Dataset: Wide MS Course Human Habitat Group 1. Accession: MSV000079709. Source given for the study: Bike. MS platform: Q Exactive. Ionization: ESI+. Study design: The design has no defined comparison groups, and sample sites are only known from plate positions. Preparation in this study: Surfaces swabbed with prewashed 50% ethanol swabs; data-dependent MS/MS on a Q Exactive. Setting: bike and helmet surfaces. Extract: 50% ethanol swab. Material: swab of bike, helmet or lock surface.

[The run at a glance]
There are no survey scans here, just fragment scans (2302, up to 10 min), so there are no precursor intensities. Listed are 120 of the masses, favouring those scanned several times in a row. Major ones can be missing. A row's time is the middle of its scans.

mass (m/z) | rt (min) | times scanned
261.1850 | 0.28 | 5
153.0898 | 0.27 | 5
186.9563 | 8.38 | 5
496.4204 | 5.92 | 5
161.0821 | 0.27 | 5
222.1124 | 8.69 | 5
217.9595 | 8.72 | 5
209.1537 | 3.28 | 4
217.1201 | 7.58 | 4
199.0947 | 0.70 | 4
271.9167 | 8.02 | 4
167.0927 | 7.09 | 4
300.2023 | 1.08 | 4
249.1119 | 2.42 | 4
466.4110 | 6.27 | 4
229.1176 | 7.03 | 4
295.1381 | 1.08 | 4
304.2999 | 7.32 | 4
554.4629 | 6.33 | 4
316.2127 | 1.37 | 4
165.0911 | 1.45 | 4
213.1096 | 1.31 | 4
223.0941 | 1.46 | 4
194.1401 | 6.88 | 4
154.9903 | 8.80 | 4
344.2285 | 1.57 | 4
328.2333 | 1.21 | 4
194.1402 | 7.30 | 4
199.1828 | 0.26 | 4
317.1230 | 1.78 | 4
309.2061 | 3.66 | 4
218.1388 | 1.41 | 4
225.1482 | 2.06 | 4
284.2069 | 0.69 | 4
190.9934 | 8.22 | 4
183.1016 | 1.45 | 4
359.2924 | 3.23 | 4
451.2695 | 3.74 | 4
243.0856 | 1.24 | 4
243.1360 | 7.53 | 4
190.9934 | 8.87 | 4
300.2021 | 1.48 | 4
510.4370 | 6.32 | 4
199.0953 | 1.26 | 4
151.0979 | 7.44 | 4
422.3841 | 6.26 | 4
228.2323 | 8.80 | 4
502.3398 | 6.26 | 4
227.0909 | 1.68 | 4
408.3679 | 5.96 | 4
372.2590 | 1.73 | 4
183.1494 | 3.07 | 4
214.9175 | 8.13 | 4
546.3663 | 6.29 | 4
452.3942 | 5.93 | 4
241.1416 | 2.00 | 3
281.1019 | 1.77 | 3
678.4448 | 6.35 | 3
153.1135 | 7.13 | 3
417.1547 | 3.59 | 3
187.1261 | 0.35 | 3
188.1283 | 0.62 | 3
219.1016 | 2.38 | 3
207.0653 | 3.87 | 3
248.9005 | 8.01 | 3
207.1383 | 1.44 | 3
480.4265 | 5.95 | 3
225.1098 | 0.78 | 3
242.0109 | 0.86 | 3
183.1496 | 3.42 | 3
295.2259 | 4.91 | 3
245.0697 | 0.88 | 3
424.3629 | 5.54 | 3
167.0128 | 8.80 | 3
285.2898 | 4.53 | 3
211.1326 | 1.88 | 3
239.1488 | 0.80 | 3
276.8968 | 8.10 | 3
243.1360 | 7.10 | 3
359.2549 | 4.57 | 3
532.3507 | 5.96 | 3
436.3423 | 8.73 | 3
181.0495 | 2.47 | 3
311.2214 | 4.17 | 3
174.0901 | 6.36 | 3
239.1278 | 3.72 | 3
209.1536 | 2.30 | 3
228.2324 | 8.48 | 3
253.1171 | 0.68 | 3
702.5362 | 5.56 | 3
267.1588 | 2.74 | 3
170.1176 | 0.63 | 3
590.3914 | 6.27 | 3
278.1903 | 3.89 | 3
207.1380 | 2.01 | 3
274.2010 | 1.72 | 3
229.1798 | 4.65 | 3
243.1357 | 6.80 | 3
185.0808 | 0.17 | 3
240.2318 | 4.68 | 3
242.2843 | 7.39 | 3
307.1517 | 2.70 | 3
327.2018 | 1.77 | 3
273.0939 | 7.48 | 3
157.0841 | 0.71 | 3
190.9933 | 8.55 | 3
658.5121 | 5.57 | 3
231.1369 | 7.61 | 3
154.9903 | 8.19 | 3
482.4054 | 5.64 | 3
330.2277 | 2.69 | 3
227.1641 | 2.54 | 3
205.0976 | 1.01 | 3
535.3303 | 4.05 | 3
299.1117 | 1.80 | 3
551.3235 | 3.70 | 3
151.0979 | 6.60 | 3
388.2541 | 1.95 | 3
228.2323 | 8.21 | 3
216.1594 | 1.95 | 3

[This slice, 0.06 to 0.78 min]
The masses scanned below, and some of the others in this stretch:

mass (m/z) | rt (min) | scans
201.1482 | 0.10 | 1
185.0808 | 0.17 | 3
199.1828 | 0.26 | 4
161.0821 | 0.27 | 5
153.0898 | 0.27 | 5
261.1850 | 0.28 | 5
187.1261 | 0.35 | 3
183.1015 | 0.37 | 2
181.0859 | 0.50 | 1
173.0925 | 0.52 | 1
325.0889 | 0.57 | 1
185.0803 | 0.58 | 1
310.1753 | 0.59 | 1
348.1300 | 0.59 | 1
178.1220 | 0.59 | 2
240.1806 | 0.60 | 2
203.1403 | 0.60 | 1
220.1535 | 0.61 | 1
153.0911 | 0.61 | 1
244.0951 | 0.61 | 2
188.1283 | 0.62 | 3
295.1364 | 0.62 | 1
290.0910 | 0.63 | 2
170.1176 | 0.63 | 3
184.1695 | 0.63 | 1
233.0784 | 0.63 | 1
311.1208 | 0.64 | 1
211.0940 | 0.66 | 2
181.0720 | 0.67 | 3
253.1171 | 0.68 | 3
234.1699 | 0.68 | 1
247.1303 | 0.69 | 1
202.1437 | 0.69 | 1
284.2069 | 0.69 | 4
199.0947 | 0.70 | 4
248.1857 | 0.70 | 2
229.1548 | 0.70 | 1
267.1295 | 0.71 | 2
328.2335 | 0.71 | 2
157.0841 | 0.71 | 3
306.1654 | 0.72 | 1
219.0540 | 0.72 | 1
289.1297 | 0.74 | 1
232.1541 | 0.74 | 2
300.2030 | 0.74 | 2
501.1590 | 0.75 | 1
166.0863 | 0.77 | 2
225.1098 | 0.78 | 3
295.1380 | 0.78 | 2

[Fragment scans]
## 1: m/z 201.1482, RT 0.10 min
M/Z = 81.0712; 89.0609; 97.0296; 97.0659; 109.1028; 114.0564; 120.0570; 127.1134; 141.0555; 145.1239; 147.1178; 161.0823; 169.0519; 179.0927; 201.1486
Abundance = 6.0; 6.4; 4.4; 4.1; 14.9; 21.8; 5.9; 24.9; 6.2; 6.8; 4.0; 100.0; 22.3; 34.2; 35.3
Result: Ion formula probably C11H21O3+. The call may need more than this one scan. Some main peaks are unassigned, so the spectrum may be mixed.

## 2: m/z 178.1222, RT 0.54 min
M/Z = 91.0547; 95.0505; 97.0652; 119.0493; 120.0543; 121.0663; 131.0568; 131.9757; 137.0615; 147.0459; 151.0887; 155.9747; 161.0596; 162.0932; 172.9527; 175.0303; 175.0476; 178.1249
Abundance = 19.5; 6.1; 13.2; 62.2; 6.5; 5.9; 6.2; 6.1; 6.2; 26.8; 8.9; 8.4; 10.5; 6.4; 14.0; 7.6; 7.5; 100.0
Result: Neutral losses: C3H9N to 119.0493. Small ions: 97.0652 C6H9O+, 91.0547 C7H7+. Possible markers: 91.0547 (benzyl or tropylium). Formula: undetermined. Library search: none.

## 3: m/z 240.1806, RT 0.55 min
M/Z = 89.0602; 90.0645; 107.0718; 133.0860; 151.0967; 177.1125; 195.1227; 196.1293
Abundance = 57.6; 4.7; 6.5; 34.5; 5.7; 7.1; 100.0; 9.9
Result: [M+NH4]+ of C10H22O5, probably 3,6,9,12-Tetraoxatetradecan-1-ol, CCOCCOCCOCCOCCO. Class: Organooxygen compounds.
Peak formulas, by exact mass:
- 195.1227 = C8H19O5+ loss of C2H7N
- 177.1125 = C8H17O4+
- 151.0967 = C6H15O4+ loss of C4H11NO
- 89.0602 = C4H9O2+
Structure candidates for C10H22O5 [M+NH4]+, most likely first:
- 3,6,9,12-Tetraoxatetradecan-1-ol, CCOCCOCCOCCOCCO, p=73%
- not listed, p=27%

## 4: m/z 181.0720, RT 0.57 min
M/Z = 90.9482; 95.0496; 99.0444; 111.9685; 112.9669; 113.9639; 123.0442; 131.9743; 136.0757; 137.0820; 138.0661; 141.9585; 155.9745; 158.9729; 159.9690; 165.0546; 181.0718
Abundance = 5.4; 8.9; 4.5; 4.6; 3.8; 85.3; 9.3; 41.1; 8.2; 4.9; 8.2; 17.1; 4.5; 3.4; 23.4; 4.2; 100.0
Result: Ion formula probably C7H9N4O2+. Some main peaks are unassigned, so the spectrum may be mixed.

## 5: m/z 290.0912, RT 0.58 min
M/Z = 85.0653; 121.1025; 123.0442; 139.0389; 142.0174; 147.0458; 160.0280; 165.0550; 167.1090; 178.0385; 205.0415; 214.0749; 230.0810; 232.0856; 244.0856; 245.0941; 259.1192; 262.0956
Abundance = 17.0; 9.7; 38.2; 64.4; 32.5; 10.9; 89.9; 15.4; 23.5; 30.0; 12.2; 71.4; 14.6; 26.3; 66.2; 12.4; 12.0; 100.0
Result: Reads as metal adduct ion.

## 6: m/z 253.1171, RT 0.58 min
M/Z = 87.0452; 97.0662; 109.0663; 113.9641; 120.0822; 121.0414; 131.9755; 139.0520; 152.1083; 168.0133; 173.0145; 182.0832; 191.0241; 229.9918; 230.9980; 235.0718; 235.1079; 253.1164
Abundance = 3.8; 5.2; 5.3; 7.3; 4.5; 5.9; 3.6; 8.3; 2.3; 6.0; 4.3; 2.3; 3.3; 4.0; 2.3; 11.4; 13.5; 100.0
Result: Neutral losses: H2O to 235.1079. Formula: undetermined. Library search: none.

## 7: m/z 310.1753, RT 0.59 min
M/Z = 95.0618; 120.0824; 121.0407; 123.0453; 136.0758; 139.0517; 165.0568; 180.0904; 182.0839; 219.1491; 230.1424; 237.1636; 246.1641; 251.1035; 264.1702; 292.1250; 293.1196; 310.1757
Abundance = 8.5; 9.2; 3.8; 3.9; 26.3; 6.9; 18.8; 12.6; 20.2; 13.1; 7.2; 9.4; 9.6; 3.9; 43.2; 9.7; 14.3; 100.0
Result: Ion C15H24N3O4+, likely [M+H]+ of C15H23N3O4; structure open.
Peak formulas, by exact mass:
- 310.1757 = C15H24N3O4+ precursor
- 264.1702 = C14H22N3O2+ loss of CH2O2
- 251.1035 = C12H15N2O4+ loss of C3H9N
- 230.1424 = C14H18N2O+•
- 219.1491 = C13H19N2O+ loss of C2H5NO3
- 182.0839 = C12H10N2+•
- 180.0904 = C9H12N2O2+•
- 165.0568 = C12H7N+•
- 136.0758 = C8H10NO+
- 121.0407 = C6H5N2O+
Structure candidates for C15H23N3O4 [M+H]+, most likely first:
- H-Lys-Tyr-OH, NCCCCC(N)C(=O)NC(Cc1ccc(O)cc1)C(=O)O, p=14%
- tyrosyllysine, NCCCCC(NC(=O)C(N)Cc1ccc(O)cc1)C(=O)O, p=3%
- not listed, p=83%

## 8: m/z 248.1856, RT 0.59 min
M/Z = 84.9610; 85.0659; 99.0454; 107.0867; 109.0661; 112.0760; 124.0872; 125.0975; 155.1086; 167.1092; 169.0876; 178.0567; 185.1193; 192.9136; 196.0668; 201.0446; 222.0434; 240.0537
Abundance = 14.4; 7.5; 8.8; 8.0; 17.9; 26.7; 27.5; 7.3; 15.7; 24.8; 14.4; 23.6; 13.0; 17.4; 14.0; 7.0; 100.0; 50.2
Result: Ion formula probably C12H26NO4+. A better scan would help confirm this. Some main peaks are unassigned, so the spectrum may be mixed.

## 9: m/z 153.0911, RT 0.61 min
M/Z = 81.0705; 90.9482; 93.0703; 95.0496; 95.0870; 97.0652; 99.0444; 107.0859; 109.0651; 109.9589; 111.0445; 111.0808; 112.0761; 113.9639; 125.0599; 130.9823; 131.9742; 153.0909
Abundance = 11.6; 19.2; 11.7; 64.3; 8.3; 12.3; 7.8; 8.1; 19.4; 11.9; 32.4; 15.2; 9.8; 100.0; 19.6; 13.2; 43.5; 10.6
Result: The ion is C9H13O2+.

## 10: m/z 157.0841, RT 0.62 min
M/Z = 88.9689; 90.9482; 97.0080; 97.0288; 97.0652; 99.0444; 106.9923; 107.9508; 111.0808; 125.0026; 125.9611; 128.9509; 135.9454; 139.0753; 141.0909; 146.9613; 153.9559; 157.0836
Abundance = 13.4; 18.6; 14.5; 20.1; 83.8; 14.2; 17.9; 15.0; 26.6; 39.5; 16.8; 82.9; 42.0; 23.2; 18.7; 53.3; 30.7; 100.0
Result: Ion formula probably C6H14NaO3+. The call may need more than this one scan. Some main peaks are unassigned, so the spectrum may be mixed.

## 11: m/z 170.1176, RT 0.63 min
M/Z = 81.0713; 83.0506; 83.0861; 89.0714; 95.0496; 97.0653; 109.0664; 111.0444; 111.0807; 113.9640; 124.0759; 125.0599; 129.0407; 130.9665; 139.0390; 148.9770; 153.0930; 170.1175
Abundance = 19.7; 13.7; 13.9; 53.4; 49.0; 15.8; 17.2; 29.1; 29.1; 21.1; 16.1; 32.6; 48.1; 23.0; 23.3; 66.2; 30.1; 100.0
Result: The ion is C9H16NO2+. This ion alone may not settle the call.

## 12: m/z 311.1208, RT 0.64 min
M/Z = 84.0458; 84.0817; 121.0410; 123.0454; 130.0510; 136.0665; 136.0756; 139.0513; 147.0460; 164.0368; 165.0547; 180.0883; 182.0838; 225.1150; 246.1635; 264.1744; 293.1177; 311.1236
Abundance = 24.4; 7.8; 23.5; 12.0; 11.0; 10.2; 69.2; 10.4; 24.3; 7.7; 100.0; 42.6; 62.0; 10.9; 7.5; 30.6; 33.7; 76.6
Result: Ion formula probably C12H20N2NaO6+. This ion alone may not settle the call.

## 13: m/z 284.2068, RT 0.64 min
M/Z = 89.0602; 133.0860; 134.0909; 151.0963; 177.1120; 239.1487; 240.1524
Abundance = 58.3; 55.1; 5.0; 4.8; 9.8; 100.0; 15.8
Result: [M+NH4]+ of C12H26O6; best candidate, uncertain: 3,6,9,12,15-Pentaoxaheptadecan-1-ol, CCOCCOCCOCCOCCOCCO.
Peak formulas, by exact mass:
- 239.1487 = C10H23O6+ loss of C2H7N
- 151.0963 = C6H15O4+
- 133.0860 = C6H13O3+
- 89.0602 = C4H9O2+
Structure candidates for C12H26O6 [M+NH4]+, most likely first:
- 3,6,9,12,15-Pentaoxaheptadecan-1-ol, CCOCCOCCOCCOCCOCCO, p=54%
- not listed, p=46%

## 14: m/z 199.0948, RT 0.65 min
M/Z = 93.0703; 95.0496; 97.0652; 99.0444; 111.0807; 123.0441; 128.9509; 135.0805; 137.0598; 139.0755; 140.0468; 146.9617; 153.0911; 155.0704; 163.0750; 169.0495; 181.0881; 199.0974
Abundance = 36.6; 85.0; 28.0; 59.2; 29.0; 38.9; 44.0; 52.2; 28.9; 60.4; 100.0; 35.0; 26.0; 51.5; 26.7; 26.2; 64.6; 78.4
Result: Neutral losses: 2 H2O to 163.0750. Small ions: 155.0704 C8H11O3+, 111.0807 C7H11O+. Formula: undetermined. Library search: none.

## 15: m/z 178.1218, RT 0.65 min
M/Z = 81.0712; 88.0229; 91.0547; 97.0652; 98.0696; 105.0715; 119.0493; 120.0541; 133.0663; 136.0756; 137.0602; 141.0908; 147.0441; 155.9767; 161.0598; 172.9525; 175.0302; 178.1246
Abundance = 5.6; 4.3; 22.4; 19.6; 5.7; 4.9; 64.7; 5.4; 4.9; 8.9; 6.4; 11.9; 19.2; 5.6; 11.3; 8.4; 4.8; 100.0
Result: Neutral losses: C3H6 to 136.0756, C3H9N to 119.0493. Small ions: 97.0652 C6H9O+, 91.0547 C7H7+. Possible markers: 91.0547 (benzyl or tropylium). Candidate ion formulas, none certain: C11H16NO+ 0.16. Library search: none.

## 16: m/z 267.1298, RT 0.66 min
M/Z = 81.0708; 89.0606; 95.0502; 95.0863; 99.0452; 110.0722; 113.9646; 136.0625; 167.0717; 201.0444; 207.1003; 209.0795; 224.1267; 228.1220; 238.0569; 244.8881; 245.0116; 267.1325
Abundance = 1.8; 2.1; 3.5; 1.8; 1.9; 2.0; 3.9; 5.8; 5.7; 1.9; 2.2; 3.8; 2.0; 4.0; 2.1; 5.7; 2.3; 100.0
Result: Formula: undetermined. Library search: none.

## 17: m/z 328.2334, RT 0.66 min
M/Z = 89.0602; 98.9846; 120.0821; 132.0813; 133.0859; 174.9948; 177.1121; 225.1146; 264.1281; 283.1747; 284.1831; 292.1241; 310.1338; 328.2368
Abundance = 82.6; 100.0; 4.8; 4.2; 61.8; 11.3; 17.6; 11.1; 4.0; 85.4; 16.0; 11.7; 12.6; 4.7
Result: Ion C14H34NO7+, likely [M+NH4]+ of C14H30O7; structure open. Class: Organooxygen compounds. A better scan would help confirm this.
Peak formulas, by exact mass:
- 328.2368 = C14H34NO7+ precursor
- 283.1747 = C12H27O7+ loss of C2H7N
- 177.1121 = C8H17O4+
- 133.0859 = C6H13O3+
- 89.0602 = C4H9O2+
Structure candidates for C14H30O7 [M+NH4]+, most likely first:
- CCOCCOCCOCCOCCOCCOCCO, p=10%
- not listed, p=90%

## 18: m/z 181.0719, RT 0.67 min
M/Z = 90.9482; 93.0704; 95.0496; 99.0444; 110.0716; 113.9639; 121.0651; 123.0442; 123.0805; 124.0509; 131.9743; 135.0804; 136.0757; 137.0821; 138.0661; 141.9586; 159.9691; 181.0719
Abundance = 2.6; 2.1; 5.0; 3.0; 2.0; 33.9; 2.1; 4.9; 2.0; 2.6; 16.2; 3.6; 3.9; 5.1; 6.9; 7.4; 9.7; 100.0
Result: Ion formula probably C7H9N4O2+.

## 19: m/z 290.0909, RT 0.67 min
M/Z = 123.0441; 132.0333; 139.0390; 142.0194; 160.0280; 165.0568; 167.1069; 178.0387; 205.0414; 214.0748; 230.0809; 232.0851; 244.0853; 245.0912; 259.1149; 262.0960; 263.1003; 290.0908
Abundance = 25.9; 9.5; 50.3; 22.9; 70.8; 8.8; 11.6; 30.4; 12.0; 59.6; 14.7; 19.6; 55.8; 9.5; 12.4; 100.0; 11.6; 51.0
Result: Reads as metal adduct ion.

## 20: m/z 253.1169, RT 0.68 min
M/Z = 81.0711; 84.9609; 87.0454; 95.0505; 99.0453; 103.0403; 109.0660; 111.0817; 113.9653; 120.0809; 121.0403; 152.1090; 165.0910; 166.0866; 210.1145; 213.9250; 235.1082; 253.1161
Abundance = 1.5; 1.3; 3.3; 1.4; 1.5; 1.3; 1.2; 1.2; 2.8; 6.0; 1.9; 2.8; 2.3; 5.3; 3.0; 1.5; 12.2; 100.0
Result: Small ions: 120.0809 C8H10N+. Possible markers: 120.0809 (phenylalanine immonium). Formula: undetermined. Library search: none.

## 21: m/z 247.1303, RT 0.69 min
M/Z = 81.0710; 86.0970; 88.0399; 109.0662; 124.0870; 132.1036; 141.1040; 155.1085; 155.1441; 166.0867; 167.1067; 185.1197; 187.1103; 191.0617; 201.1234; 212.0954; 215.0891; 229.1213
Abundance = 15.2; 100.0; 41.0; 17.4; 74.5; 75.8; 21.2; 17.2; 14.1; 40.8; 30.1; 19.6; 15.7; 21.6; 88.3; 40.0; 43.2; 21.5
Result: Neutral losses: H2O to 229.1213, C2H4O2 to 187.1103. Small ions: 124.0870 C6H10N3+, 88.0399 C3H6NO2+, 86.0970 C5H12N+. Possible markers: 86.0970 (leucine or isoleucine immonium). Formula: undetermined. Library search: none.

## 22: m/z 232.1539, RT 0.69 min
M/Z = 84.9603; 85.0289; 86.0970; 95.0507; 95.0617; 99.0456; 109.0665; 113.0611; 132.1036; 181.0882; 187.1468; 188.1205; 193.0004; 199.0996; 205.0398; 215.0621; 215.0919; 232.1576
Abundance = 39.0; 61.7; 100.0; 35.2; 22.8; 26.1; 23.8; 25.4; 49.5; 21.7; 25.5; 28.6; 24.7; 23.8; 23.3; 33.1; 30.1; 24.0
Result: The ion is C11H22NO4+. A better scan would help confirm this. Some main peaks are unassigned, so the spectrum may be mixed.

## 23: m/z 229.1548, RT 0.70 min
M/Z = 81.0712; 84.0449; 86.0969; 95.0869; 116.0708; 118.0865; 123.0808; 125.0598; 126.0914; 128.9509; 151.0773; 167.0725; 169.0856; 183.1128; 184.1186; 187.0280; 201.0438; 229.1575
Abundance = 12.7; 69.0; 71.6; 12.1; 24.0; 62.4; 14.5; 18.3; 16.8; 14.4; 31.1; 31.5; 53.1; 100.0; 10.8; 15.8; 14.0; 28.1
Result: Ion C11H21N2O3+, likely [M+H]+ of C11H20N2O3; structure open. Class: Carboxylic acids and derivatives.
Peak formulas, by exact mass:
- 229.1575 = C11H21N2O3+ precursor
- 183.1128 = C9H15N2O2+ loss of C2H6O
- 169.0856 = C9H13O3+ loss of C2H8N2
- 126.0914 = C7H12NO+
- 125.0598 = C7H9O2+
- 123.0808 = C8H11O+
- 118.0865 = C5H12NO2+
- 116.0708 = C5H10NO2+
- 86.0969 = C5H12N+
- 84.0449 = C4H6NO+

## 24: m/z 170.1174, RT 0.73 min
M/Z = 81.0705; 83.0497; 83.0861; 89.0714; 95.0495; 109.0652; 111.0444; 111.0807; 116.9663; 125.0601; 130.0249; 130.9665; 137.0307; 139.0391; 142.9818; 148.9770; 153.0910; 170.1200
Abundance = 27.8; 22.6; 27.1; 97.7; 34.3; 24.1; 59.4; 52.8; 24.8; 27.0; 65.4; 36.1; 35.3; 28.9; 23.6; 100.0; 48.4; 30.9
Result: The ion is C9H16NO2+. May be an in-source fragment. Some main peaks are unassigned, so the spectrum may be mixed.

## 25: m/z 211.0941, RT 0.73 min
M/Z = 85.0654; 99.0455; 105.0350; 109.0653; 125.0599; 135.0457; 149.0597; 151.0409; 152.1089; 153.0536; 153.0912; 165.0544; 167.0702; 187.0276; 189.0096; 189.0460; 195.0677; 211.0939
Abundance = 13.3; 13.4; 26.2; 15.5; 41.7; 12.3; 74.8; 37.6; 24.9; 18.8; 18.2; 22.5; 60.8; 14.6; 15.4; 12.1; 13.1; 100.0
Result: The ion is C9H16NaO4+. This ion alone may not settle the call.

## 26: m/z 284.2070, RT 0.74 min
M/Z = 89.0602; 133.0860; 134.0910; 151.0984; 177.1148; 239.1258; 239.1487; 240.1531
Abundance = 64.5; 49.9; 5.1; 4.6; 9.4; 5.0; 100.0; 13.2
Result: [M+NH4]+ of C12H26O6; best candidate, uncertain: 3,6,9,12,15-Pentaoxaheptadecan-1-ol, CCOCCOCCOCCOCCOCCO. Class: Organooxygen compounds. A better scan would help confirm this.
Peak formulas, by exact mass:
- 239.1487 = C10H23O6+ loss of C2H7N
- 133.0860 = C6H13O3+
- 89.0602 = C4H9O2+
Structure candidates for C12H26O6 [M+NH4]+, most likely first:
- 3,6,9,12,15-Pentaoxaheptadecan-1-ol, CCOCCOCCOCCOCCOCCO, p=50%
- not listed, p=50%

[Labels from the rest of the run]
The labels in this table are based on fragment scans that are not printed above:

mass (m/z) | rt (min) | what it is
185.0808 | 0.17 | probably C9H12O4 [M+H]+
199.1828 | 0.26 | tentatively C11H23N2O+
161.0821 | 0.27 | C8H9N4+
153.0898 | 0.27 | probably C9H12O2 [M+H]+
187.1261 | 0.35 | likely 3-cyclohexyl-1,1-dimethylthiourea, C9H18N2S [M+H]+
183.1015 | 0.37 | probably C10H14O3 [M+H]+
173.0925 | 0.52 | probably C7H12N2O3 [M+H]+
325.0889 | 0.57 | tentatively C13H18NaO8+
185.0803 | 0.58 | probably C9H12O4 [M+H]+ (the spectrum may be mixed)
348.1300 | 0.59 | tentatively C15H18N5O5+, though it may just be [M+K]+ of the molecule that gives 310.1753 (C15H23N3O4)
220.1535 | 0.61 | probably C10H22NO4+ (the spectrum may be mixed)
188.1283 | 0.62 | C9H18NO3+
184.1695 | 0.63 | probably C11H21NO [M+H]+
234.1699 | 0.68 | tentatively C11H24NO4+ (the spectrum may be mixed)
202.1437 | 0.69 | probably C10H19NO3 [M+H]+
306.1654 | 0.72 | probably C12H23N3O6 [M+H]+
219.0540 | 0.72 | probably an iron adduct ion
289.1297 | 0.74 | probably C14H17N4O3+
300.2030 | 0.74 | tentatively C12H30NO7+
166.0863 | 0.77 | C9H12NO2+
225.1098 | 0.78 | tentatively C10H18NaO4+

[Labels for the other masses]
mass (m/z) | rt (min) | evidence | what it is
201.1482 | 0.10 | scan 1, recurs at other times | tentatively C11H21O3+ (the spectrum may be mixed) (perhaps background, or a peak's tail)
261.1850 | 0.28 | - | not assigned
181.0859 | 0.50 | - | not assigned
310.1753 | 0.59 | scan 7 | probably C15H23N3O4 [M+H]+
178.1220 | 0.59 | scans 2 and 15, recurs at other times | not assigned (perhaps background, or a peak's tail)
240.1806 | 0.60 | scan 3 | likely 3,6,9,12-Tetraoxatetradecan-1-ol, C10H22O5 [M+NH4]+, usually a lab contaminant
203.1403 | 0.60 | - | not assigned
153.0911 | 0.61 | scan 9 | probably C9H13O2+
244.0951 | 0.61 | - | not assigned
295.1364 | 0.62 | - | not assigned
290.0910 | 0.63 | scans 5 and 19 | probably a metal adduct ion
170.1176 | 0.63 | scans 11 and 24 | probably C9H16NO2+
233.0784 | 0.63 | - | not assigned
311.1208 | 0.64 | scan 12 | tentatively C12H20N2NaO6+
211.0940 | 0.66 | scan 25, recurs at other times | probably C9H16NaO4+ (perhaps background, or a peak's tail)
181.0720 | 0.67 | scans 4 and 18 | tentatively C7H9N4O2+ (the spectrum may be mixed)
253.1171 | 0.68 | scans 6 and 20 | not assigned
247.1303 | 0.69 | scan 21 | not assigned
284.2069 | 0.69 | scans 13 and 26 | tentatively 3,6,9,12,15-Pentaoxaheptadecan-1-ol, C12H26O6 [M+NH4]+, usually a lab contaminant
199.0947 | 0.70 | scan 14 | not assigned
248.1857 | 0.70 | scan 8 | tentatively C12H26NO4+ (the spectrum may be mixed)
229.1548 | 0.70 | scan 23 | probably C11H20N2O3 [M+H]+
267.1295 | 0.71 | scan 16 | not assigned
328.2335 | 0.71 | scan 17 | probably C14H30O7 [M+NH4]+
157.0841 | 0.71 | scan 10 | tentatively C6H14NaO3+ (the spectrum may be mixed)
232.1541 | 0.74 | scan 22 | probably C11H22NO4+ (the spectrum may be mixed)
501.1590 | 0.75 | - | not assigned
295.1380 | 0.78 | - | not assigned